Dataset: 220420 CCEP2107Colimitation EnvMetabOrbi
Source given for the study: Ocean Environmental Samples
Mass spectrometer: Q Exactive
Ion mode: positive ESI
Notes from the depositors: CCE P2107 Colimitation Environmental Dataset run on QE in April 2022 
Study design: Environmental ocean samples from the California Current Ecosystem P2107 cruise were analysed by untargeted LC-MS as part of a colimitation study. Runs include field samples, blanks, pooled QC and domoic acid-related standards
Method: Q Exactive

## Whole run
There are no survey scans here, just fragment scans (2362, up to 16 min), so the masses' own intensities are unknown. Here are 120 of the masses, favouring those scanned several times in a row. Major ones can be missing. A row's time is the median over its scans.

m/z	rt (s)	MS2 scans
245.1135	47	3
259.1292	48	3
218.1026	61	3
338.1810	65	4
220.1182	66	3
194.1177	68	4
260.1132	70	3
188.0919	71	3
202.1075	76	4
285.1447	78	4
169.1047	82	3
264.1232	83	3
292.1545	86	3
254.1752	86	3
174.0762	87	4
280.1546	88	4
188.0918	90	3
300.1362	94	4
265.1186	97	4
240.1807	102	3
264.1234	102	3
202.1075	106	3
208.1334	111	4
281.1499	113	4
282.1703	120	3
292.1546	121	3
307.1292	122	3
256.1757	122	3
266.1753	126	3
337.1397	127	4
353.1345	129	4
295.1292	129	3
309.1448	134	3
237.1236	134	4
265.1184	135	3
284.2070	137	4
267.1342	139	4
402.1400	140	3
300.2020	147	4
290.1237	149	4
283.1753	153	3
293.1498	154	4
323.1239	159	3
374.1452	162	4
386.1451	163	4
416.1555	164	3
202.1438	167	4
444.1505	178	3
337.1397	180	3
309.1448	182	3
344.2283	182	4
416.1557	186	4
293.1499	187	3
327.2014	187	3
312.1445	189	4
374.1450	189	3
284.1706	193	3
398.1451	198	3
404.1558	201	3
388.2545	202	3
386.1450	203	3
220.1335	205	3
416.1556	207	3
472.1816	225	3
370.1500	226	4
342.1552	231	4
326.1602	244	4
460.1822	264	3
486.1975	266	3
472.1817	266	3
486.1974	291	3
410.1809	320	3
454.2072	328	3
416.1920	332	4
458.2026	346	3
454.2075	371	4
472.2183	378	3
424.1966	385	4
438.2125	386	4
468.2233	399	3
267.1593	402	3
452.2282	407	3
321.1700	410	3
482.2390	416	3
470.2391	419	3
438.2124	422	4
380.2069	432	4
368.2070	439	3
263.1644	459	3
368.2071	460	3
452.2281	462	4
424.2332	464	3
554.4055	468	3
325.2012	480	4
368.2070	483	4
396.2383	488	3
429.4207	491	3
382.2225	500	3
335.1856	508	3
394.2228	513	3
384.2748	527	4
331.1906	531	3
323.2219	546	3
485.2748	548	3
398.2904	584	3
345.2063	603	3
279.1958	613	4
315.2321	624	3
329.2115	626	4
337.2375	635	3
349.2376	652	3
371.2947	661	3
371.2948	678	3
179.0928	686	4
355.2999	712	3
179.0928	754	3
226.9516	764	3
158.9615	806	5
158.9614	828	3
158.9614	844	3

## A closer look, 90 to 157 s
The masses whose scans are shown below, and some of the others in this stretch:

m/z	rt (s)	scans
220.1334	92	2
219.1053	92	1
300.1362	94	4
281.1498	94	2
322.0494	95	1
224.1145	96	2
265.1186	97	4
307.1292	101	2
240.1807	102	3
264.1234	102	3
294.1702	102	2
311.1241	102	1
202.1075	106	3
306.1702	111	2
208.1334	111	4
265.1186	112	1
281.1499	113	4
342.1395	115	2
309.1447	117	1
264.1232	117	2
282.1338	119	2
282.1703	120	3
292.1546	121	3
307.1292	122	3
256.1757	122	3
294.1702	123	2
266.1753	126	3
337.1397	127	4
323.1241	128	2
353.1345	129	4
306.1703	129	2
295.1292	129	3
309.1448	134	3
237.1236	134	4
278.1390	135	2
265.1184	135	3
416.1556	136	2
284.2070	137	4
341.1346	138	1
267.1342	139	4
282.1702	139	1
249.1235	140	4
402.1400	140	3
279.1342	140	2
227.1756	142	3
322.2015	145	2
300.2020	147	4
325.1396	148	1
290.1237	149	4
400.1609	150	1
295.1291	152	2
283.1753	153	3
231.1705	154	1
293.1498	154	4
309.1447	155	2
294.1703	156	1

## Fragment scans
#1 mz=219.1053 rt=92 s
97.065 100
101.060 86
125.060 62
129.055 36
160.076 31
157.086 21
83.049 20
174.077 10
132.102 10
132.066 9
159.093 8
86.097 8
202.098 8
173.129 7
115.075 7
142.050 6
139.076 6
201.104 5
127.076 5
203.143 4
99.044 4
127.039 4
Fragments with one fitting formula: 173.129 C8H17N2O2+, 157.086 C8H13O3+, 129.055 C6H9O3+, 115.075 C6H11O2+, 101.060 C5H9O2+, 97.065 C6H9O+, 83.049 C5H7O+. No confident formula. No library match.

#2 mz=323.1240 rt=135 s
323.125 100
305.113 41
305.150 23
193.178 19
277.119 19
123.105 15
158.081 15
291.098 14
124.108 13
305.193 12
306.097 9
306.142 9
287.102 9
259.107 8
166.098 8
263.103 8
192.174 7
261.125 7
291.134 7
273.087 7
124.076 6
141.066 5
Likely formula C15H18N2O6 ([M+H]+, ion C15H19N2O6+). Confidence 0.85.
Peaks: 124.076 C7H10NO+ (loss of C8H9NO5) | 141.066 C6H9N2O2+ (loss of C9H10O4) | 158.081 C7H12NO3+ (loss of C8H7NO3) | 259.107 C14H15N2O3+ (loss of CH2O2 + H2O) | 261.125 C14H17N2O3+ (loss of CH2O3) | 263.103 C13H15N2O4+ (loss of C2H4O2) | 273.087 C14H13N2O4+ | 277.119 C14H17N2O4+ (loss of CH2O2) | 287.102 C15H15N2O4+ (loss of 2 H2O) | 291.098 C14H15N2O5+ (loss of CH4O) | 305.113 C15H17N2O5+ (loss of H2O) | 306.097 C15H16NO6+ (loss of NH3) | 323.125 precursor

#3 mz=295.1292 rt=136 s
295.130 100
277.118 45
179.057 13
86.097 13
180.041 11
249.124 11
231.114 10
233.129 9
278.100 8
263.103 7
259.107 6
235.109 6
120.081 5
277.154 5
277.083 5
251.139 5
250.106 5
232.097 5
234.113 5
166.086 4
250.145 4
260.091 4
Best ion formula, uncertain: C14H19N2O5+. Confidence 0.81.
Peaks: 86.097 C5H12N+ | 120.081 C8H10N+ (loss of C6H9NO5) | 166.086 C9H12NO2+ (loss of C5H7NO3) | 232.097 C13H14NO3+ (loss of CH5NO2) | 233.129 C13H17N2O2+ (loss of CH2O3) | 234.113 C13H16NO3+ (loss of CH3NO2) | 249.124 C13H17N2O3+ (loss of CH2O2) | 251.139 C13H19N2O3+ (loss of CO2) | 259.107 C14H15N2O3+ (loss of 2 H2O) | 260.091 C14H14NO4+ (loss of H2O + NH3) | 263.103 C13H15N2O4+ (loss of CH4O) | 277.118 C14H17N2O4+ (loss of H2O) | 295.130 precursor

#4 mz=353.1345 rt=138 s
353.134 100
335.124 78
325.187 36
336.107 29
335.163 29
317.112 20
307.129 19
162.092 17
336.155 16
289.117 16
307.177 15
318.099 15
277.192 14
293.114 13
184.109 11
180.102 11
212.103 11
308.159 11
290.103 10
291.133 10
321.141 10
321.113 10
Best ion formula, uncertain: C16H21N2O7+.

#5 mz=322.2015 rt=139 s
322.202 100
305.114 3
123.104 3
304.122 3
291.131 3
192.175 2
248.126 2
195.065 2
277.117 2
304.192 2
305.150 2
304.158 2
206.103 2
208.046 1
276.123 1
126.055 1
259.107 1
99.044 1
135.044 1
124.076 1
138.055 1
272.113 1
Best ion formula, uncertain: C18H28NO4+. A better scan would help confirm this.

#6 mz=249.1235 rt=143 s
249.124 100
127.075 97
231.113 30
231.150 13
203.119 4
Ion formula C13H17N2O3+; adduct and structure open. Confidence 0.99.
Peaks: 127.075 C7H11O2+ (loss of C6H6N2O) | 203.119 C12H15N2O+ (loss of CH2O2) | 231.113 C13H15N2O2+ (loss of H2O) | 249.124 precursor

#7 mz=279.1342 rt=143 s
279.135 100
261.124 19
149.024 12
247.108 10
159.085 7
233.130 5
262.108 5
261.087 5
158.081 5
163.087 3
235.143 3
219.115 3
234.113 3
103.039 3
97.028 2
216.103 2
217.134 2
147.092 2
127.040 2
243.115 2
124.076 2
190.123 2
Ion formula C14H19N2O4+; adduct and structure open. Confidence 0.95.
Peaks: 97.028 C5H5O2+ (loss of C9H14N2O2) | 103.039 C4H7O3+ (loss of C10H12N2O) | 124.076 C7H10NO+ (loss of C7H9NO3) | 127.040 C6H7O3+ (loss of C8H12N2O) | 147.092 C9H11N2+ (loss of C5H8O4) | 149.024 C8H5O3+ (loss of C6H14N2O) | 158.081 C7H12NO3+ (loss of C7H7NO) | 163.087 C9H11N2O+ (loss of C5H8O3) | 190.123 C12H16NO+ (loss of C2H3NO3) | 217.134 C13H17N2O+ (loss of CH2O3) | 233.130 C13H17N2O2+ (loss of CH2O2) | 234.113 C13H16NO3+ (loss of CH3NO) | 247.108 C13H15N2O3+ (loss of CH4O) | 261.124 C14H17N2O3+ (loss of H2O) | 262.108 C14H16NO4+ (loss of NH3) | 279.135 precursor

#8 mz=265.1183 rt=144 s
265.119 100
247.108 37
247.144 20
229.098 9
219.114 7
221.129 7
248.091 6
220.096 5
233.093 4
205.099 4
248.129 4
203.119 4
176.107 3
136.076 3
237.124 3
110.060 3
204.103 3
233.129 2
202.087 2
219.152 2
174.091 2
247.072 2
Ion formula C13H17N2O4+; adduct and structure open. Confidence 0.99.
Peaks: 110.060 C6H8NO+ (loss of C7H9NO3) | 136.076 C8H10NO+ (loss of C5H7NO3) | 174.091 C11H12NO+ (loss of C2H5NO3) | 176.107 C11H14NO+ (loss of C2H3NO3) | 202.087 C12H12NO2+ (loss of CH5NO2) | 203.119 C12H15N2O+ (loss of CH2O3) | 220.096 C12H14NO3+ (loss of CH3NO) | 221.129 C12H17N2O2+ (loss of CO2) | 229.098 C13H13N2O2+ (loss of 2 H2O) | 233.093 C12H13N2O3+ (loss of CH4O) | 237.124 C12H17N2O3+ (loss of CO) | 247.108 C13H15N2O3+ (loss of H2O) | 265.119 precursor

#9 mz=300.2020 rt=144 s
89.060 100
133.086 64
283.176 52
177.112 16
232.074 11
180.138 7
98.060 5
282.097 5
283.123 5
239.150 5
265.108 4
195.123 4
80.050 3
Best structure, with high confidence: Hexaethylene glycol, OCCOCCOCCOCCOCCOCCO (C12H26O7, [M+NH4]+). Confidence 0.93. Class: Organooxygen compounds.
Structure candidates for C12H26O7 [M+NH4]+, most likely first: 0.93 Hexaethylene glycol, OCCOCCOCCOCCOCCOCCO | 0.07 something else
Peaks: 89.060 C4H9O2+ | 133.086 C6H13O3+ | 180.138 C11H18NO+ | 239.150 C10H23O6+ (loss of C2H7NO) | 283.176 C12H27O7+ (loss of NH3)

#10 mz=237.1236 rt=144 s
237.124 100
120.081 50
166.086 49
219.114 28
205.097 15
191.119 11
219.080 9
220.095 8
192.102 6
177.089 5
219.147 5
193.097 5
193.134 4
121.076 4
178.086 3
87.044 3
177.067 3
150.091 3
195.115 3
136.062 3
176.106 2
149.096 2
Ion formula C12H17N2O3+; adduct and structure open. Confidence 1.00.
Peaks: 87.044 C4H7O2+ (loss of C8H10N2O) | 120.081 C8H10N+ (loss of C4H7NO3) | 121.076 C7H9N2+ (loss of C5H8O3) | 149.096 C10H13O+ (loss of C2H4N2O2) | 150.091 C9H12NO+ (loss of C3H5NO2) | 166.086 C9H12NO2+ (loss of C3H5NO) | 177.067 C9H9N2O2+ (loss of C3H8O) | 178.086 C10H12NO2+ (loss of C2H5NO) | 191.119 C11H15N2O+ (loss of CH2O2) | 192.102 C11H14NO2+ (loss of CH3NO) | 193.097 C10H13N2O2+ (loss of C2H4O) | 193.134 C11H17N2O+ (loss of CO2) | 205.097 C11H13N2O2+ (loss of CH4O) | 219.114 C12H15N2O2+ (loss of H2O) | 237.124 precursor

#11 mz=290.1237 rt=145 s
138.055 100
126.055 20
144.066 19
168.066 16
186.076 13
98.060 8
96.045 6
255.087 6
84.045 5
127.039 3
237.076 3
Ion formula C12H20NO7+; adduct and structure open. Confidence 1.00. Class: Organooxygen compounds.
Peaks: 84.045 C4H6NO+ | 96.045 C5H6NO+ (loss of C7H14O6) | 98.060 C5H8NO+ (loss of C7H12O6) | 126.055 C6H8NO2+ (loss of C6H12O5) | 138.055 C7H8NO2+ (loss of C5H12O5) | 144.066 C6H10NO3+ (loss of C6H10O4) | 168.066 C8H10NO3+ (loss of C4H10O4) | 186.076 C8H12NO4+ (loss of C4H8O3) | 255.087 C12H15O6+ (loss of H2O + NH3)

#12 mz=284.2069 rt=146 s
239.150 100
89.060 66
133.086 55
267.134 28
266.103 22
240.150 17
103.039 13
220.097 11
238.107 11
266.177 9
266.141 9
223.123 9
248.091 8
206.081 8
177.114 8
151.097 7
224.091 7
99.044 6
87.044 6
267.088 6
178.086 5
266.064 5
Likely formula C12H26O6 ([M+NH4]+, ion C12H30NO6+). Confidence 0.90.
Structure candidates for C12H26O6 [M+NH4]+, most likely first: 0.41 3,6,9,12,15-Pentaoxaheptadecan-1-ol, CCOCCOCCOCCOCCOCCO | 0.59 something else
Peaks: 87.044 C4H7O2+ | 89.060 C4H9O2+ | 99.044 C5H7O2+ | 103.039 C4H7O3+ | 133.086 C6H13O3+ | 151.097 C6H15O4+ (loss of C6H15NO2) | 239.150 C10H23O6+ (loss of C2H7N)

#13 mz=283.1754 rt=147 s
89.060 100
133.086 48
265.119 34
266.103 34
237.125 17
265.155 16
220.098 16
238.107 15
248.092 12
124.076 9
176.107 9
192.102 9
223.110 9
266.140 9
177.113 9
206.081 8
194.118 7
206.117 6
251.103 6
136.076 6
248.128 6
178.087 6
Fragments with one fitting formula: 136.076 C8H10NO+, 133.086 C6H13O3+, 124.076 C7H10NO+, 89.060 C4H9O2+. Often a marker: 133.086 (polyethylene glycol unit), 89.060 (polyethylene glycol unit); isomers are possible. No confident formula. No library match.

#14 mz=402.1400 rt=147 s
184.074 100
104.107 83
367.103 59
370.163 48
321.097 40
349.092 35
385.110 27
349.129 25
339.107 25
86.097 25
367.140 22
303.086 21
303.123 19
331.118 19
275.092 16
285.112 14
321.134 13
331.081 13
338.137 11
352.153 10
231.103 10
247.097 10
Losses from the precursor: H2O + NH3 to 367.103. Formula candidates: C17H24NO10+, score 0.73. Under C17H24NO10+: fragment formulas: 367.103 C17H19O9+, 349.092 C17H17O8+, 339.107 C16H19O8+, 331.081 C17H15O7+, 321.097 C16H17O7+, 303.086 C16H15O6+, 275.092 C15H15O5+, 247.097 C14H15O4+, 231.103 C14H15O3+. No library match.

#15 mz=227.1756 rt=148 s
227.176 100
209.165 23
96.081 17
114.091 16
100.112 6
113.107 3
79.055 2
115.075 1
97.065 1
Ion formula C12H23N2O2+; adduct and structure open. Confidence 0.99.
Peaks: 79.055 C6H7+ (loss of C6H16N2O2) | 96.081 C6H10N+ (loss of C6H13NO2) | 100.112 C6H14N+ (loss of C6H9NO2) | 113.107 C6H13N2+ (loss of C6H10O2) | 114.091 C6H12NO+ (loss of C6H11NO) | 209.165 C12H21N2O+ (loss of H2O) | 227.176 precursor

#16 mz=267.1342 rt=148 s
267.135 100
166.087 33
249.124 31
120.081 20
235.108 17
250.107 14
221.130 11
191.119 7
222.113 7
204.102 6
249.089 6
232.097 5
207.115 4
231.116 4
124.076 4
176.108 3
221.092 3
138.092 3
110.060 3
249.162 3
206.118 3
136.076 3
Ion formula C13H19N2O4+; adduct and structure open. Confidence 1.00.
Peaks: 110.060 C6H8NO+ (loss of C7H11NO3) | 120.081 C8H10N+ (loss of C5H9NO4) | 124.076 C7H10NO+ (loss of C6H9NO3) | 136.076 C8H10NO+ (loss of C5H9NO3) | 138.092 C8H12NO+ (loss of C5H7NO3) | 166.087 C9H12NO2+ (loss of C4H7NO2) | 176.108 C11H14NO+ (loss of C2H5NO3) | 191.119 C11H15N2O+ (loss of C2H4O3) | 204.102 C12H14NO2+ (loss of CH5NO2) | 206.118 C12H16NO2+ (loss of CH3NO2) | 221.092 C11H13N2O3+ (loss of C2H6O) | 222.113 C12H16NO3+ (loss of CH3NO) | 232.097 C13H14NO3+ (loss of H2O + NH3) | 235.108 C12H15N2O3+ (loss of CH4O) | 249.124 C13H17N2O3+ (loss of H2O) | 250.107 C13H16NO4+ (loss of NH3) | 267.135 precursor

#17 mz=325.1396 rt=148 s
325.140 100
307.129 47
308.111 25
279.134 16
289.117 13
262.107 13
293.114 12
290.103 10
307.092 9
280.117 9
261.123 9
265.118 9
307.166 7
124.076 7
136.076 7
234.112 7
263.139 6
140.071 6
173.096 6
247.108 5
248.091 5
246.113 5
Ion formula C15H21N2O6+; adduct and structure open. Confidence 0.99.
Peaks: 124.076 C7H10NO+ | 136.076 C8H10NO+ (loss of C7H11NO5) | 140.071 C7H10NO2+ (loss of C8H11NO4) | 173.096 C12H13O+ (loss of C3H8N2O5) | 234.112 C13H16NO3+ (loss of C2H5NO3) | 246.113 C14H16NO3+ (loss of CH5NO3) | 247.108 C13H15N2O3+ (loss of C2H6O3) | 248.091 C13H14NO4+ (loss of C2H7NO2) | 261.123 C14H17N2O3+ (loss of CH2O2 + H2O) | 262.107 C14H16NO4+ (loss of CH5NO2) | 263.139 C14H19N2O3+ (loss of CH2O3) | 265.118 C13H17N2O4+ (loss of C2H4O2) | 279.134 C14H19N2O4+ (loss of CH2O2) | 290.103 C15H16NO5+ (loss of H2O + NH3) | 293.114 C14H17N2O5+ (loss of CH4O) | 307.129 C15H19N2O5+ (loss of H2O) | 325.140 precursor

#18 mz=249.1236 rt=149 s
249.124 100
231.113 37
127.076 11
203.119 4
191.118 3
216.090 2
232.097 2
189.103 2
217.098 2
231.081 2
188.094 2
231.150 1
Ion formula C13H17N2O3+; adduct and structure open. Confidence 1.00.
Peaks: 127.076 C7H11O2+ (loss of C6H6N2O) | 189.103 C11H13N2O+ (loss of C2H4O2) | 191.118 C11H15N2O+ (loss of C2H2O2) | 203.119 C12H15N2O+ (loss of CH2O2) | 217.098 C12H13N2O2+ (loss of CH4O) | 231.113 C13H15N2O2+ (loss of H2O) | 232.097 C13H14NO3+ (loss of NH3) | 249.124 precursor

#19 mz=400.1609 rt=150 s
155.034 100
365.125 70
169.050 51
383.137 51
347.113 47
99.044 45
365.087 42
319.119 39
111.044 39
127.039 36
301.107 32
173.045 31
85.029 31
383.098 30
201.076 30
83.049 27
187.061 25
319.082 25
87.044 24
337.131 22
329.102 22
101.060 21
Likely formula C18H22O9 ([M+NH4]+, ion C18H26NO9+). Confidence 0.98.
Peaks: 83.049 C5H7O+ | 85.029 C4H5O2+ | 87.044 C4H7O2+ | 99.044 C5H7O2+ | 101.060 C5H9O2+ | 111.044 C6H7O2+ | 127.039 C6H7O3+ | 155.034 C7H7O4+ | 169.050 C8H9O4+ | 173.045 C7H9O5+ | 187.061 C8H11O5+ | 201.076 C9H13O5+ (loss of C9H13NO4) | 301.107 C17H17O5+ | 319.082 C16H15O7+ | 319.119 C17H19O6+ | 329.102 C18H17O6+ | 347.113 C18H19O7+ (loss of 2 H2O + NH3)

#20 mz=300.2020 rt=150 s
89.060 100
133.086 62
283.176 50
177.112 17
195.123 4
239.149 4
Best structure, with high confidence: Hexaethylene glycol, OCCOCCOCCOCCOCCOCCO (C12H26O7, [M+NH4]+). Confidence 0.95. Class: Organooxygen compounds.
Structure candidates for C12H26O7 [M+NH4]+, most likely first: 0.95 Hexaethylene glycol, OCCOCCOCCOCCOCCOCCO | 0.05 something else
Peaks: 89.060 C4H9O2+ | 133.086 C6H13O3+ | 283.176 C12H27O7+ (loss of NH3)

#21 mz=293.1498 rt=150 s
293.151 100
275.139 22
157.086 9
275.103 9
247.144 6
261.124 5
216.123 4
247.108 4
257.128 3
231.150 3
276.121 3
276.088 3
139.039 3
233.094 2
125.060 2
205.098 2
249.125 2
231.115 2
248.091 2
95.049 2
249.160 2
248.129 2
Ion formula C15H21N2O4+; adduct and structure open. Confidence 1.00.
Peaks: 95.049 C6H7O+ (loss of C9H14N2O3) | 125.060 C7H9O2+ (loss of C8H12N2O2) | 139.039 C7H7O3+ (loss of C8H14N2O) | 157.086 C8H13O3+ (loss of C7H8N2O) | 216.123 C10H18NO4+ (loss of C5H3N) | 231.150 C14H19N2O+ (loss of CH2O3) | 247.108 C13H15N2O3+ (loss of C2H6O) | 247.144 C14H19N2O2+ (loss of CH2O2) | 248.091 C13H14NO4+ (loss of C2H7N) | 248.129 C14H18NO3+ (loss of CH3NO) | 249.125 C13H17N2O3+ (loss of C2H4O) | 249.160 C14H21N2O2+ (loss of CO2) | 257.128 C15H17N2O2+ (loss of 2 H2O) | 261.124 C14H17N2O3+ (loss of CH4O) | 275.139 C15H19N2O3+ (loss of H2O) | 293.151 precursor

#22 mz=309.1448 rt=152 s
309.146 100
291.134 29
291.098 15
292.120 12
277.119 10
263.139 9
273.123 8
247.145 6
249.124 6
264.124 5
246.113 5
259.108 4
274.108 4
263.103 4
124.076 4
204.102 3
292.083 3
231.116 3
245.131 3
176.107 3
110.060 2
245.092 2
Ion formula C15H21N2O5+; adduct and structure open. Confidence 1.00.
Peaks: 110.060 C6H8NO+ (loss of C9H13NO4) | 124.076 C7H10NO+ (loss of C8H11NO4) | 176.107 C11H14NO+ (loss of C4H7NO4) | 204.102 C12H14NO2+ (loss of C3H7NO3) | 245.092 C13H13N2O3+ | 246.113 C14H16NO3+ (loss of CH5NO2) | 247.145 C14H19N2O2+ (loss of CH2O3) | 249.124 C13H17N2O3+ (loss of C2H4O2) | 259.108 C14H15N2O3+ | 263.103 C13H15N2O4+ (loss of C2H6O) | 263.139 C14H19N2O3+ (loss of CH2O2) | 264.124 C14H18NO4+ (loss of CH3NO) | 273.123 C15H17N2O3+ (loss of 2 H2O) | 274.108 C15H16NO4+ (loss of H2O + NH3) | 277.119 C14H17N2O4+ (loss of CH4O) | 291.134 C15H19N2O4+ (loss of H2O) | 309.146 precursor

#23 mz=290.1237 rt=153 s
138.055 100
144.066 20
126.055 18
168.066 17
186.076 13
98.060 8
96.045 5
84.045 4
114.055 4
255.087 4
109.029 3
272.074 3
Ion formula C12H20NO7+; adduct and structure open. Confidence 1.00. Class: Organooxygen compounds.
Peaks: 96.045 C5H6NO+ (loss of C7H14O6) | 98.060 C5H8NO+ (loss of C7H12O6) | 126.055 C6H8NO2+ (loss of C6H12O5) | 138.055 C7H8NO2+ (loss of C5H12O5) | 144.066 C6H10NO3+ (loss of C6H10O4) | 168.066 C8H10NO3+ (loss of C4H10O4) | 186.076 C8H12NO4+ (loss of C4H8O3)

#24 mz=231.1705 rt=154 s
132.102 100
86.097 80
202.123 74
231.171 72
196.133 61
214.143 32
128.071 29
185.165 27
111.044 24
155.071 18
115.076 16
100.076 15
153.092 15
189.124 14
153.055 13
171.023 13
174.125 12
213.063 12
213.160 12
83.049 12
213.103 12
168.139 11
Likely formula C11H22N2O3 ([M+H]+, ion C11H23N2O3+). Confidence 0.97.
Structure candidates for C11H22N2O3 [M+H]+, most likely first: 0.08 2-(5-aminopentanoylamino)-4-methylpentanoic acid, CC(C)CC(NC(=O)CCCCN)C(=O)O | 0.05 2-(4-aminopentanoylamino)-3-methylpentanoic acid, CCC(C)C(NC(=O)CCC(C)N)C(=O)O | 0.87 something else
Peaks: 83.049 C5H7O+ (loss of C6H16N2O2) | 86.097 C5H12N+ (loss of C6H11NO3) | 100.076 C5H10NO+ (loss of C6H13NO2) | 111.044 C6H7O2+ | 115.076 C6H11O2+ (loss of C5H12N2O) | 128.071 C6H10NO2+ (loss of C5H13NO) | 132.102 C6H14NO2+ (loss of C5H9NO) | 153.092 C9H13O2+ | 168.139 C10H18NO+ (loss of CH5NO2) | 185.165 C10H21N2O+ (loss of CH2O2) | 189.124 C8H17N2O3+ (loss of C3H6) | 196.133 C11H18NO2+ (loss of H2O + NH3) | 213.160 C11H21N2O2+ (loss of H2O) | 214.143 C11H20NO3+ (loss of NH3) | 231.171 precursor

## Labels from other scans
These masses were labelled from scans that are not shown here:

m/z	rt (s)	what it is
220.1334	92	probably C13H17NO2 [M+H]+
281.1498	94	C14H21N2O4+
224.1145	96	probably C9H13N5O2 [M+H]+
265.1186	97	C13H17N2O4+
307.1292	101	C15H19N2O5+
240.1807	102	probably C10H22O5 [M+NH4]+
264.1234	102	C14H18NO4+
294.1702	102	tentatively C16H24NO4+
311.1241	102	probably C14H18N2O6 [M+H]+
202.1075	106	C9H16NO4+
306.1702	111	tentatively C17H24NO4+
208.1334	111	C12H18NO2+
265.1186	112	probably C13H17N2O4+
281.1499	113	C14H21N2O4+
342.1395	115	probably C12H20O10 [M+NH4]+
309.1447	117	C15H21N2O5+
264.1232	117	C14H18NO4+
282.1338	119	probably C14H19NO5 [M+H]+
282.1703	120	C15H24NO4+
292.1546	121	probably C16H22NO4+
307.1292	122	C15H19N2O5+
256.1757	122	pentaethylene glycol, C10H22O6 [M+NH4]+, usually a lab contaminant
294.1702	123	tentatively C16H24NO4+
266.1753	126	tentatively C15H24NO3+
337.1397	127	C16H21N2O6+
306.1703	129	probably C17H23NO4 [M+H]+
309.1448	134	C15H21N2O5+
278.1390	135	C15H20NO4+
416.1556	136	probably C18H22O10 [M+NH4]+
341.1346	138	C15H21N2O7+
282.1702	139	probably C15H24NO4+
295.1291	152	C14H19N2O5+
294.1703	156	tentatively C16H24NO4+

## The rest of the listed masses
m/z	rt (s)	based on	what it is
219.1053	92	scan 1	unlabelled
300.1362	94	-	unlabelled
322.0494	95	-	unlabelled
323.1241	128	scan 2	probably C15H18N2O6 [M+H]+
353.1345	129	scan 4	tentatively C16H21N2O7+
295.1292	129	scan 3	tentatively C14H19N2O5+
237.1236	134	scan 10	C12H17N2O3+
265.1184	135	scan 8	C13H17N2O4+
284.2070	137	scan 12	probably C12H26O6 [M+NH4]+
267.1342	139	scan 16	C13H19N2O4+
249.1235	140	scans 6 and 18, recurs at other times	C13H17N2O3+ (perhaps background, or a peak's tail)
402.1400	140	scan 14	unlabelled
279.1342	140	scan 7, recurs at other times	C14H19N2O4+ (perhaps background, or a peak's tail)
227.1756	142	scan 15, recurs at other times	C12H23N2O2+ (perhaps background, or a peak's tail)
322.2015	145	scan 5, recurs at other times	tentatively C18H28NO4+ (perhaps background, or a peak's tail)
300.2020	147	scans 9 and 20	Hexaethylene glycol, C12H26O7 [M+NH4]+, usually a lab contaminant
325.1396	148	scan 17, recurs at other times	C15H21N2O6+ (perhaps background, or a peak's tail)
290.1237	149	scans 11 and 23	C12H20NO7+
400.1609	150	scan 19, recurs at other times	probably C18H22O9 [M+NH4]+ (perhaps background, or a peak's tail)
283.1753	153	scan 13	unlabelled
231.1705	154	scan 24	probably C11H22N2O3 [M+H]+
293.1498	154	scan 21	C15H21N2O4+
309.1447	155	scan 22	C15H21N2O5+